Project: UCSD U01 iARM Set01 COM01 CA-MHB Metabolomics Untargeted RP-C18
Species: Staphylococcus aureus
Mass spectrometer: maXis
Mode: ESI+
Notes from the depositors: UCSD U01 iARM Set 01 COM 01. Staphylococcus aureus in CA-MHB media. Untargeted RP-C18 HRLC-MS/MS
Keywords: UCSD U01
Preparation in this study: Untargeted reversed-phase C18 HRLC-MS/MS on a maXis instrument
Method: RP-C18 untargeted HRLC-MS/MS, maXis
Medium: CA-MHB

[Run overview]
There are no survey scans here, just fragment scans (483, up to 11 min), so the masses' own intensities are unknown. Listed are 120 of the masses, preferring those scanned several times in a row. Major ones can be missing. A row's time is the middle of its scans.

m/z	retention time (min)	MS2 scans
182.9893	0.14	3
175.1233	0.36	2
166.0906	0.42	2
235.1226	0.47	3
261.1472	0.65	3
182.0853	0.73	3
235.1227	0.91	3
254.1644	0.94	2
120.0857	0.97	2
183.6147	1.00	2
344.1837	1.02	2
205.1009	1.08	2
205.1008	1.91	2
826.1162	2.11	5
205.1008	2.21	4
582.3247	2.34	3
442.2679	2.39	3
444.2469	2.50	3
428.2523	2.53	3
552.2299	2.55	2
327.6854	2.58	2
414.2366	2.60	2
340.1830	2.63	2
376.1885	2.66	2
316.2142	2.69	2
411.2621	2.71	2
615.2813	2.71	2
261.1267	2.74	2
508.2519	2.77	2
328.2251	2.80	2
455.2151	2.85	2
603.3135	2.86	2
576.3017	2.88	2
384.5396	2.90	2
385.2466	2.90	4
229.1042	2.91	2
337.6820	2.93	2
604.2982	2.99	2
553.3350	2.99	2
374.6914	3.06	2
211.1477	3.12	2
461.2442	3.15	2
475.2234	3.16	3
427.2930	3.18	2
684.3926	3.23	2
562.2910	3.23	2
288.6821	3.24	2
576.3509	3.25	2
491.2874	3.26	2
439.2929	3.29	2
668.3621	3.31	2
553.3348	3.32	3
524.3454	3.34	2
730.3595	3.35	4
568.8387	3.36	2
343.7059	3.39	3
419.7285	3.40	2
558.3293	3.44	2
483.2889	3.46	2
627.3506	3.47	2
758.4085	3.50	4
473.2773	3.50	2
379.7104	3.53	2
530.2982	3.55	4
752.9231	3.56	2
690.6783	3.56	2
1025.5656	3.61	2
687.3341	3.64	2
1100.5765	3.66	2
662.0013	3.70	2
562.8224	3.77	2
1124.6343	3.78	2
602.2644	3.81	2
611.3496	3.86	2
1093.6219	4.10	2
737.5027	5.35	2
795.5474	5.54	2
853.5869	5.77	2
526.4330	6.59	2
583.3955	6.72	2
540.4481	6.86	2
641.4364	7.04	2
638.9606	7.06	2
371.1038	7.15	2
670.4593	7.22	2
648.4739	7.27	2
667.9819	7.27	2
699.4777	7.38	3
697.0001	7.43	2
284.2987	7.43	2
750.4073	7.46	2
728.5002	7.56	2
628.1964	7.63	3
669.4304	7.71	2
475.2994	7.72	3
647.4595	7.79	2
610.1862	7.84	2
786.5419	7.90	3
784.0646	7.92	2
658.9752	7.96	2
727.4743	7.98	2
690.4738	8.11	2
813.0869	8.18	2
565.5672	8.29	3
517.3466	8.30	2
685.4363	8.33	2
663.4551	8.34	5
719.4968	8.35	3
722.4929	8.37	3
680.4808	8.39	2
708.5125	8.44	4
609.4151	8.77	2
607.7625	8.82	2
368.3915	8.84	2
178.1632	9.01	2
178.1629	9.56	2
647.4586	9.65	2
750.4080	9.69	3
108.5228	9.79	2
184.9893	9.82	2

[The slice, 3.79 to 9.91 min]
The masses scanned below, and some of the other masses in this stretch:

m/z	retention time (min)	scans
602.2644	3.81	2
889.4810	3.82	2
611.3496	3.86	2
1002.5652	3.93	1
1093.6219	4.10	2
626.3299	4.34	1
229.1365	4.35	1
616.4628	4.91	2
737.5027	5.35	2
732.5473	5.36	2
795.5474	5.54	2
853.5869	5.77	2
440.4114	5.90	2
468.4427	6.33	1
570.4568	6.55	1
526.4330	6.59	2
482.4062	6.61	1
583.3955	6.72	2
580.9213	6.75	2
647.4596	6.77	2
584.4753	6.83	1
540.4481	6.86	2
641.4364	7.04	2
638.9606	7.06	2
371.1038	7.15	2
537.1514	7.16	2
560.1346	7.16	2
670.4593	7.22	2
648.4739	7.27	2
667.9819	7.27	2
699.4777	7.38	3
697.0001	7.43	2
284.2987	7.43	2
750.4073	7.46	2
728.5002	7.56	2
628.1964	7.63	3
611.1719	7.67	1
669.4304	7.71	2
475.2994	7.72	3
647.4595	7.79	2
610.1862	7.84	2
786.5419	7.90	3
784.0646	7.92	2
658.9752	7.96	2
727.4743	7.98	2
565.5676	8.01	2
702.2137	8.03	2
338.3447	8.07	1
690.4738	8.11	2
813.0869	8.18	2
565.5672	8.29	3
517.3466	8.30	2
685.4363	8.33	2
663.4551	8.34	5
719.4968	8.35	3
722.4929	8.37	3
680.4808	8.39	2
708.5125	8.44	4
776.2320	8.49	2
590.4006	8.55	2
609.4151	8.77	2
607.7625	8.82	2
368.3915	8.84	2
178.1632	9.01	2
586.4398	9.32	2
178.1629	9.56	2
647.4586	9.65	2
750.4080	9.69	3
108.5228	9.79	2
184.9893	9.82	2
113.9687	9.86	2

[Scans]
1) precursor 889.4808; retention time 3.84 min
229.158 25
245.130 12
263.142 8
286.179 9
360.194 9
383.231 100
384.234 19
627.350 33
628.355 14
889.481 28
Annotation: Tentatively CCC(C)C(NC(=O)C1CCCN1C(=O)CNC(=O)C1CCCN1C(=O)C(Cc1ccccc1)NC(=O)C1CCCN1C(=O)C(Cc1ccc(O)cc1)NC(=O)C(N)C(C)C)C(=O)O or a related isomer (C46H64N8O10, [M+H]+). (p = 0.51). Class: Carboxylic acids and derivatives.
Fragment ions:
229.158 C16H21O+
889.481 C46H65N8O10+ precursor
Structure candidates for C46H64N8O10 [M+H]+, most likely first:
0.38 CCC(C)C(NC(=O)C1CCCN1C(=O)CNC(=O)C1CCCN1C(=O)C(Cc1ccccc1)NC(=O)C1CCCN1C(=O)C(Cc1ccc(O)cc1)NC(=O)C(N)C(C)C)C(=O)O
0.62 none of these

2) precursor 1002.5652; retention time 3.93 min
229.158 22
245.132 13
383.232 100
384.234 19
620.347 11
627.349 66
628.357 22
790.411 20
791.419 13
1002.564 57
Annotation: Likely formula C52H75N9O11 ([M+H]+, ion C52H76N9O11+). (p = 0.88).
Fragment ions:
229.158 C16H21O+
1002.564 C52H76N9O11+ precursor

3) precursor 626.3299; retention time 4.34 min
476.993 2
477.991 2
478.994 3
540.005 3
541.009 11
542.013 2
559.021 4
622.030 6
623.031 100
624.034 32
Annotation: Tentative composition C31H44N7O7+. Much of the strong signal is not assigned to this ion.

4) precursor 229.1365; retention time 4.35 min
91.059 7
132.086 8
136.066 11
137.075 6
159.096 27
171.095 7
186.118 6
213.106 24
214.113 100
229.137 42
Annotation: Ranked ion formulas (unconfirmed): C11H21N2OS+, score 0.42. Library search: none.

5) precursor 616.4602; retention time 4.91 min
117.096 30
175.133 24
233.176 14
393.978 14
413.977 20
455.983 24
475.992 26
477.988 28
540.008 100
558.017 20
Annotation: Tentative composition C30H66NO11+. This scan alone may not settle the call. Much of the strong signal is not assigned to this ion.

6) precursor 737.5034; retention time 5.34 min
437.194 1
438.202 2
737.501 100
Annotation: Ion formula C36H74NaO13+; adduct and structure open. Another ion of the same compound would help confirm this.

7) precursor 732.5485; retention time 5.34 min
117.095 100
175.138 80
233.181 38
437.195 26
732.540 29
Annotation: Ion formula C36H78NO13+; adduct and structure open. This scan alone may not settle the call. Much of the strong signal is not assigned to this ion.

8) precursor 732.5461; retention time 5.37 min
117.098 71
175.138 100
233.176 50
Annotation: Ion formula C36H78NO13+; adduct and structure open. This scan alone may not settle the call. Much of the strong signal is not assigned to this ion.

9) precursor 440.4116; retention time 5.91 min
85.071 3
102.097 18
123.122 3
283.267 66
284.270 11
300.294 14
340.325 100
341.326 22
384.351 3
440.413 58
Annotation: Ion formula C27H54NO3+; adduct and structure open. This scan alone may not settle the call. Much of the strong signal is not assigned to this ion.

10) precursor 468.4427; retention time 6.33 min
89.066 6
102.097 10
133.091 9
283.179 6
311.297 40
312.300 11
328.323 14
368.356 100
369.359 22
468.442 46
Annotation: Tentatively CCCCCCCCCCCCCCCCCC(=O)OCCN1C(C)(C)CC(O)CC1(C)C or a related isomer (C29H57NO3, [M+H]+). (p = 0.62). Class: Fatty Acyls.
Fragment ions:
311.297 C20H39O2+
328.323 C20H42NO2+
368.356 C23H46NO2+
468.442 C29H58NO3+ precursor

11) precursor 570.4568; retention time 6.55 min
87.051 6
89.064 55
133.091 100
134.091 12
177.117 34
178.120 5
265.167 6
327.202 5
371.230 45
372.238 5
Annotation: Tentative composition C29H64NO9+. This scan alone may not settle the call. Much of the strong signal is not assigned to this ion.

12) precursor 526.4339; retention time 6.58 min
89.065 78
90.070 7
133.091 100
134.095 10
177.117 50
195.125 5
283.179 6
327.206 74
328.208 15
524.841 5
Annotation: Tentative composition C27H60NO8+. The call may need more than this one scan. Much of the strong signal is not assigned to this ion.

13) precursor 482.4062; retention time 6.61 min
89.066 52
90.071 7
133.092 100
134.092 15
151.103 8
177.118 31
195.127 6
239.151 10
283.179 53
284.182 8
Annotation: Ion formula C25H56NO7+; adduct and structure open. This scan alone may not settle the call. Much of the strong signal is not assigned to this ion.

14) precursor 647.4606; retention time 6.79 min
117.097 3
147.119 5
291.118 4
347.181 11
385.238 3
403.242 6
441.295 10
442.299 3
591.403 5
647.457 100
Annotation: [M+H]+ of C42H63O3P; best candidate, uncertain: Irgafos 168, CC(C)(C)c1ccc(OP(Oc2ccc(C(C)(C)C)cc2C(C)(C)C)Oc2ccc(C(C)(C)C)cc2C(C)(C)C)c(C(C)(C)C)c1. (p = 0.58). Class: Benzene and substituted derivatives.
Fragment ions:
291.118 C23H15+
347.181 C27H23+
403.242 C24H36O3P+
647.457 C42H64O3P+ precursor
Structure candidates for C42H63O3P [M+H]+, most likely first:
0.58 Irgafos 168, CC(C)(C)c1ccc(OP(Oc2ccc(C(C)(C)C)cc2C(C)(C)C)Oc2ccc(C(C)(C)C)cc2C(C)(C)C)c(C(C)(C)C)c1
0.04 tris(3,5-ditert-butylphenyl) phosphite, CC(C)(C)c1cc(OP(Oc2cc(C(C)(C)C)cc(C(C)(C)C)c2)Oc2cc(C(C)(C)C)cc(C(C)(C)C)c2)cc(C(C)(C)C)c1
0.38 none of these

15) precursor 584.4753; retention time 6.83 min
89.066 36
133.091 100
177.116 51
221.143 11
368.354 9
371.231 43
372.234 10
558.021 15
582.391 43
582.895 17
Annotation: Tentative composition C30H66NO9+. This scan alone may not settle the call. Much of the strong signal is not assigned to this ion.

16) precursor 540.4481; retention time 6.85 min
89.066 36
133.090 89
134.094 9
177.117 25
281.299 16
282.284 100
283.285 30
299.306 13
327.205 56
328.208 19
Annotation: Tentative composition C28H62NO8+. Much of the strong signal is not assigned to this ion.

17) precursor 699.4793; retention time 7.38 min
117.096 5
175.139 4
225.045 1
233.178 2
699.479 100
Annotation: Likely siloxane background ion. This scan alone may not settle the call. (p = 0.71)

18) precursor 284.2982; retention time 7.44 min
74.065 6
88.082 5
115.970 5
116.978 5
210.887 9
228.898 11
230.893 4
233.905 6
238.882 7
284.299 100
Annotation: Likely inorganic or metal-containing ion. This scan alone may not settle the call. (p = 0.77)

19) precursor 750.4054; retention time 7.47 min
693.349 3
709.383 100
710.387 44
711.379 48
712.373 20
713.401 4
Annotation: Ranked ion formulas (unconfirmed): C32H65NO16P+, score 0.08. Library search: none.

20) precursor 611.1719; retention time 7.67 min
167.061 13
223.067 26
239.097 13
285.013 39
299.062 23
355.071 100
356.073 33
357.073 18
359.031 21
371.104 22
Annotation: Likely siloxane background ion. (p = 0.95)

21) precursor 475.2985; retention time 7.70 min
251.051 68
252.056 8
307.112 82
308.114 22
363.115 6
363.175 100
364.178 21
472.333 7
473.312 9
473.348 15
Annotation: Likely formula C28H43O4P ([M+H]+, ion C28H44O4P+).

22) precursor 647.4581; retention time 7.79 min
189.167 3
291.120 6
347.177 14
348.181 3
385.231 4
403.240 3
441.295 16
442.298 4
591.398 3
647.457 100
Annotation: [M+H]+ of C42H63O3P; best candidate, uncertain: Irgafos 168, CC(C)(C)c1ccc(OP(Oc2ccc(C(C)(C)C)cc2C(C)(C)C)Oc2ccc(C(C)(C)C)cc2C(C)(C)C)c(C(C)(C)C)c1. (p = 0.60). Class: Benzene and substituted derivatives.
Fragment ions:
403.240 C24H36O3P+
591.398 C38H56O3P+ (loss of C4H8)
647.457 C42H64O3P+ precursor
Structure candidates for C42H63O3P [M+H]+, most likely first:
0.60 Irgafos 168, CC(C)(C)c1ccc(OP(Oc2ccc(C(C)(C)C)cc2C(C)(C)C)Oc2ccc(C(C)(C)C)cc2C(C)(C)C)c(C(C)(C)C)c1
0.04 tris(3,5-ditert-butylphenyl) phosphite, CC(C)(C)c1cc(OP(Oc2cc(C(C)(C)C)cc(C(C)(C)C)c2)Oc2cc(C(C)(C)C)cc(C(C)(C)C)c2)cc(C(C)(C)C)c1
0.36 none of these

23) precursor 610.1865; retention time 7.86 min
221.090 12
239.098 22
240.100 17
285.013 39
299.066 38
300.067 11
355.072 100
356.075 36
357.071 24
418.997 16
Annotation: Likely siloxane background ion. (p = 0.95)

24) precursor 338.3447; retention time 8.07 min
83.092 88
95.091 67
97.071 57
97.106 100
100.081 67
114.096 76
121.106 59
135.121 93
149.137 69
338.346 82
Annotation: Formula: undetermined. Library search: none.

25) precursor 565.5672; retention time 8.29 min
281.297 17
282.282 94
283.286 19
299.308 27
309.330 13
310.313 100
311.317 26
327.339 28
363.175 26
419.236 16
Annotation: Likely N-[2-(hexadecanoylamino)ethyl]octadecanamide, CCCCCCCCCCCCCCCCCC(=O)NCCNC(=O)CCCCCCCCCCCCCCC or a close isomer (C36H72N2O2, [M+H]+).

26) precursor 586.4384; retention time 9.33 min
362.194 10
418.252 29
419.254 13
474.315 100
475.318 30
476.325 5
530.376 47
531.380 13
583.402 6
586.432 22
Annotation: Likely formula C36H60NO3P ([M+H]+, ion C36H61NO3P+). (p = 0.82). Class: Benzene and substituted derivatives.
Fragment ions:
418.252 C24H37NO3P+
474.315 C28H45NO3P+
530.376 C32H53NO3P+ (loss of C4H8)
586.432 C36H61NO3P+ precursor
Structure candidates for C36H60NO3P [M+H]+, most likely first:
0.11 CCCCN(CCCC)P(=O)(Oc1ccc(C(C)(C)C)cc1C(C)(C)C)Oc1ccc(C(C)(C)C)cc1C(C)(C)C (in silico)
0.03 CC(C)(C)c1cc(C(C)(C)C)c(OP(N)(=O)Oc2c(C(C)(C)C)cc(C(C)(C)C)cc2C(C)(C)C)c(C(C)(C)C)c1 (in silico)
0.86 none of these

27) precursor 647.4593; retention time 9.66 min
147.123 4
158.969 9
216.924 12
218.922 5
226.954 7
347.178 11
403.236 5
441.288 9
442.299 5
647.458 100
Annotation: Tentative composition C42H64O3P+. This scan alone may not settle the call.

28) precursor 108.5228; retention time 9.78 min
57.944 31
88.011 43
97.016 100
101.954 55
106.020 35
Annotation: Likely inorganic or metal-containing ion. This scan alone may not settle the call. (p = 0.75)

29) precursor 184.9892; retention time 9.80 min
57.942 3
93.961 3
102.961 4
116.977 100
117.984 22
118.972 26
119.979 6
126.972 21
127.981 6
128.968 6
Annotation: Likely inorganic or metal-containing ion. (p = 0.80)

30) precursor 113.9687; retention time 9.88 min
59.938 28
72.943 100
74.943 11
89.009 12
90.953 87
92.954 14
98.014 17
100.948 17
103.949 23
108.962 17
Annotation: Likely inorganic or metal-containing ion. (p = 0.80)

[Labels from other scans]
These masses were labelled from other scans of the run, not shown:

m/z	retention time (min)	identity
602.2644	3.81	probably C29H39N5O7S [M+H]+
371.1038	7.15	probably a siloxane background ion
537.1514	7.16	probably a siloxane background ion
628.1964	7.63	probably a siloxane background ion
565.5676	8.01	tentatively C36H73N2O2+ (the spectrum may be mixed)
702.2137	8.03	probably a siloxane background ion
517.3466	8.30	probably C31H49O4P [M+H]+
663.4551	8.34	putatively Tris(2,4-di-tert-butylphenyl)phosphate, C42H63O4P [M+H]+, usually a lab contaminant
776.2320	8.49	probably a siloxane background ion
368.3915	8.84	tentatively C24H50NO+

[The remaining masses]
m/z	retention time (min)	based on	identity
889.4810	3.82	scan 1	tentatively CCC(C)C(NC(=O)C1CCCN1C(=O)CNC(=O)C1CCCN1C(=O)C(Cc1ccccc1)NC(=O)C1CCCN1C(=O)C(Cc1ccc(O)cc1)NC(=O)C(N)C(C)C)C(=O)O or an isomer, C46H64N8O10 [M+H]+
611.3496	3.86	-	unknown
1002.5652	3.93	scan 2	probably C52H75N9O11 [M+H]+
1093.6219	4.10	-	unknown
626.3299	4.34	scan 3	tentatively C31H44N7O7+ (the spectrum may be mixed)
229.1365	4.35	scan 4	unknown
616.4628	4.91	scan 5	tentatively C30H66NO11+ (the spectrum may be mixed)
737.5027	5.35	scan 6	probably C36H74NaO13+
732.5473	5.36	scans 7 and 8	probably C36H78NO13+ (the spectrum may be mixed)
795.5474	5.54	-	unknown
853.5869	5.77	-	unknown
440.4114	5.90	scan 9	probably C27H54NO3+ (the spectrum may be mixed)
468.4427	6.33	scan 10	tentatively CCCCCCCCCCCCCCCCCC(=O)OCCN1C(C)(C)CC(O)CC1(C)C or an isomer, C29H57NO3 [M+H]+, usually a lab contaminant
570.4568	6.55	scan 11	tentatively C29H64NO9+ (the spectrum may be mixed)
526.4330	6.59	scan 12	tentatively C27H60NO8+ (the spectrum may be mixed)
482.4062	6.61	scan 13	probably C25H56NO7+ (the spectrum may be mixed)
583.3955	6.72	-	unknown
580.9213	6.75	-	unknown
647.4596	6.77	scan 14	tentatively Irgafos 168, C42H63O3P [M+H]+, usually a lab contaminant
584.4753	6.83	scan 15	tentatively C30H66NO9+ (the spectrum may be mixed)
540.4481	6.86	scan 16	tentatively C28H62NO8+ (the spectrum may be mixed)
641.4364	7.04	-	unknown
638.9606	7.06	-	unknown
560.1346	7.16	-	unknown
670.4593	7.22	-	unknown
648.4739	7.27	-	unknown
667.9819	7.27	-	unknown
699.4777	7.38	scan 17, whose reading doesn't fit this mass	unknown
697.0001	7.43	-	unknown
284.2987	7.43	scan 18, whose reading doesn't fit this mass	unknown
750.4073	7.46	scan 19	unknown
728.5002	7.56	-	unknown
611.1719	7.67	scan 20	probably a siloxane background ion
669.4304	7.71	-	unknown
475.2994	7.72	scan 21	probably C28H43O4P [M+H]+
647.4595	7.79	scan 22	tentatively Irgafos 168, C42H63O3P [M+H]+, usually a lab contaminant
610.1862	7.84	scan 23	probably a siloxane background ion
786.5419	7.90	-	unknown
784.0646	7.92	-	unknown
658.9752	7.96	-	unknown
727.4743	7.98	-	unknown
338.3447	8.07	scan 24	unknown
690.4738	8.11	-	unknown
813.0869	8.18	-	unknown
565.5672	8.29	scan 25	likely N-[2-(hexadecanoylamino)ethyl]octadecanamide or an isomer, C36H72N2O2 [M+H]+, usually a lab contaminant
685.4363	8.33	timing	probably [M+Na]+ of the molecule that gives 663.4551 (putatively Tris(2,4-di-tert-butylphenyl)phosphate), usually a lab contaminant
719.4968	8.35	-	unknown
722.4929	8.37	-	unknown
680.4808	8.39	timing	probably [M+NH4]+ of the molecule that gives 663.4551 (putatively Tris(2,4-di-tert-butylphenyl)phosphate), usually a lab contaminant
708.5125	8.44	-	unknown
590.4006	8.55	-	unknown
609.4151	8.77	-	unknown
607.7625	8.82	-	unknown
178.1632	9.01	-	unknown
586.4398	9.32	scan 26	probably C36H60NO3P [M+H]+
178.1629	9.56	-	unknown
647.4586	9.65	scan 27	tentatively C42H64O3P+
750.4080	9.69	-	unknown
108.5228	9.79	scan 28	probably an inorganic or metal-containing ion
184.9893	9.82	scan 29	probably an inorganic or metal-containing ion
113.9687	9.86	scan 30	probably an inorganic or metal-containing ion

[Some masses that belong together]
- At 8.34 min, 3 masses probably come from one molecule, putatively Tris(2,4-di-tert-butylphenyl)phosphate (C42H63O4P), usually a lab contaminant: 663.4551 [M+H]+, 685.4363 [M+Na]+ and 680.4808 [M+NH4]+.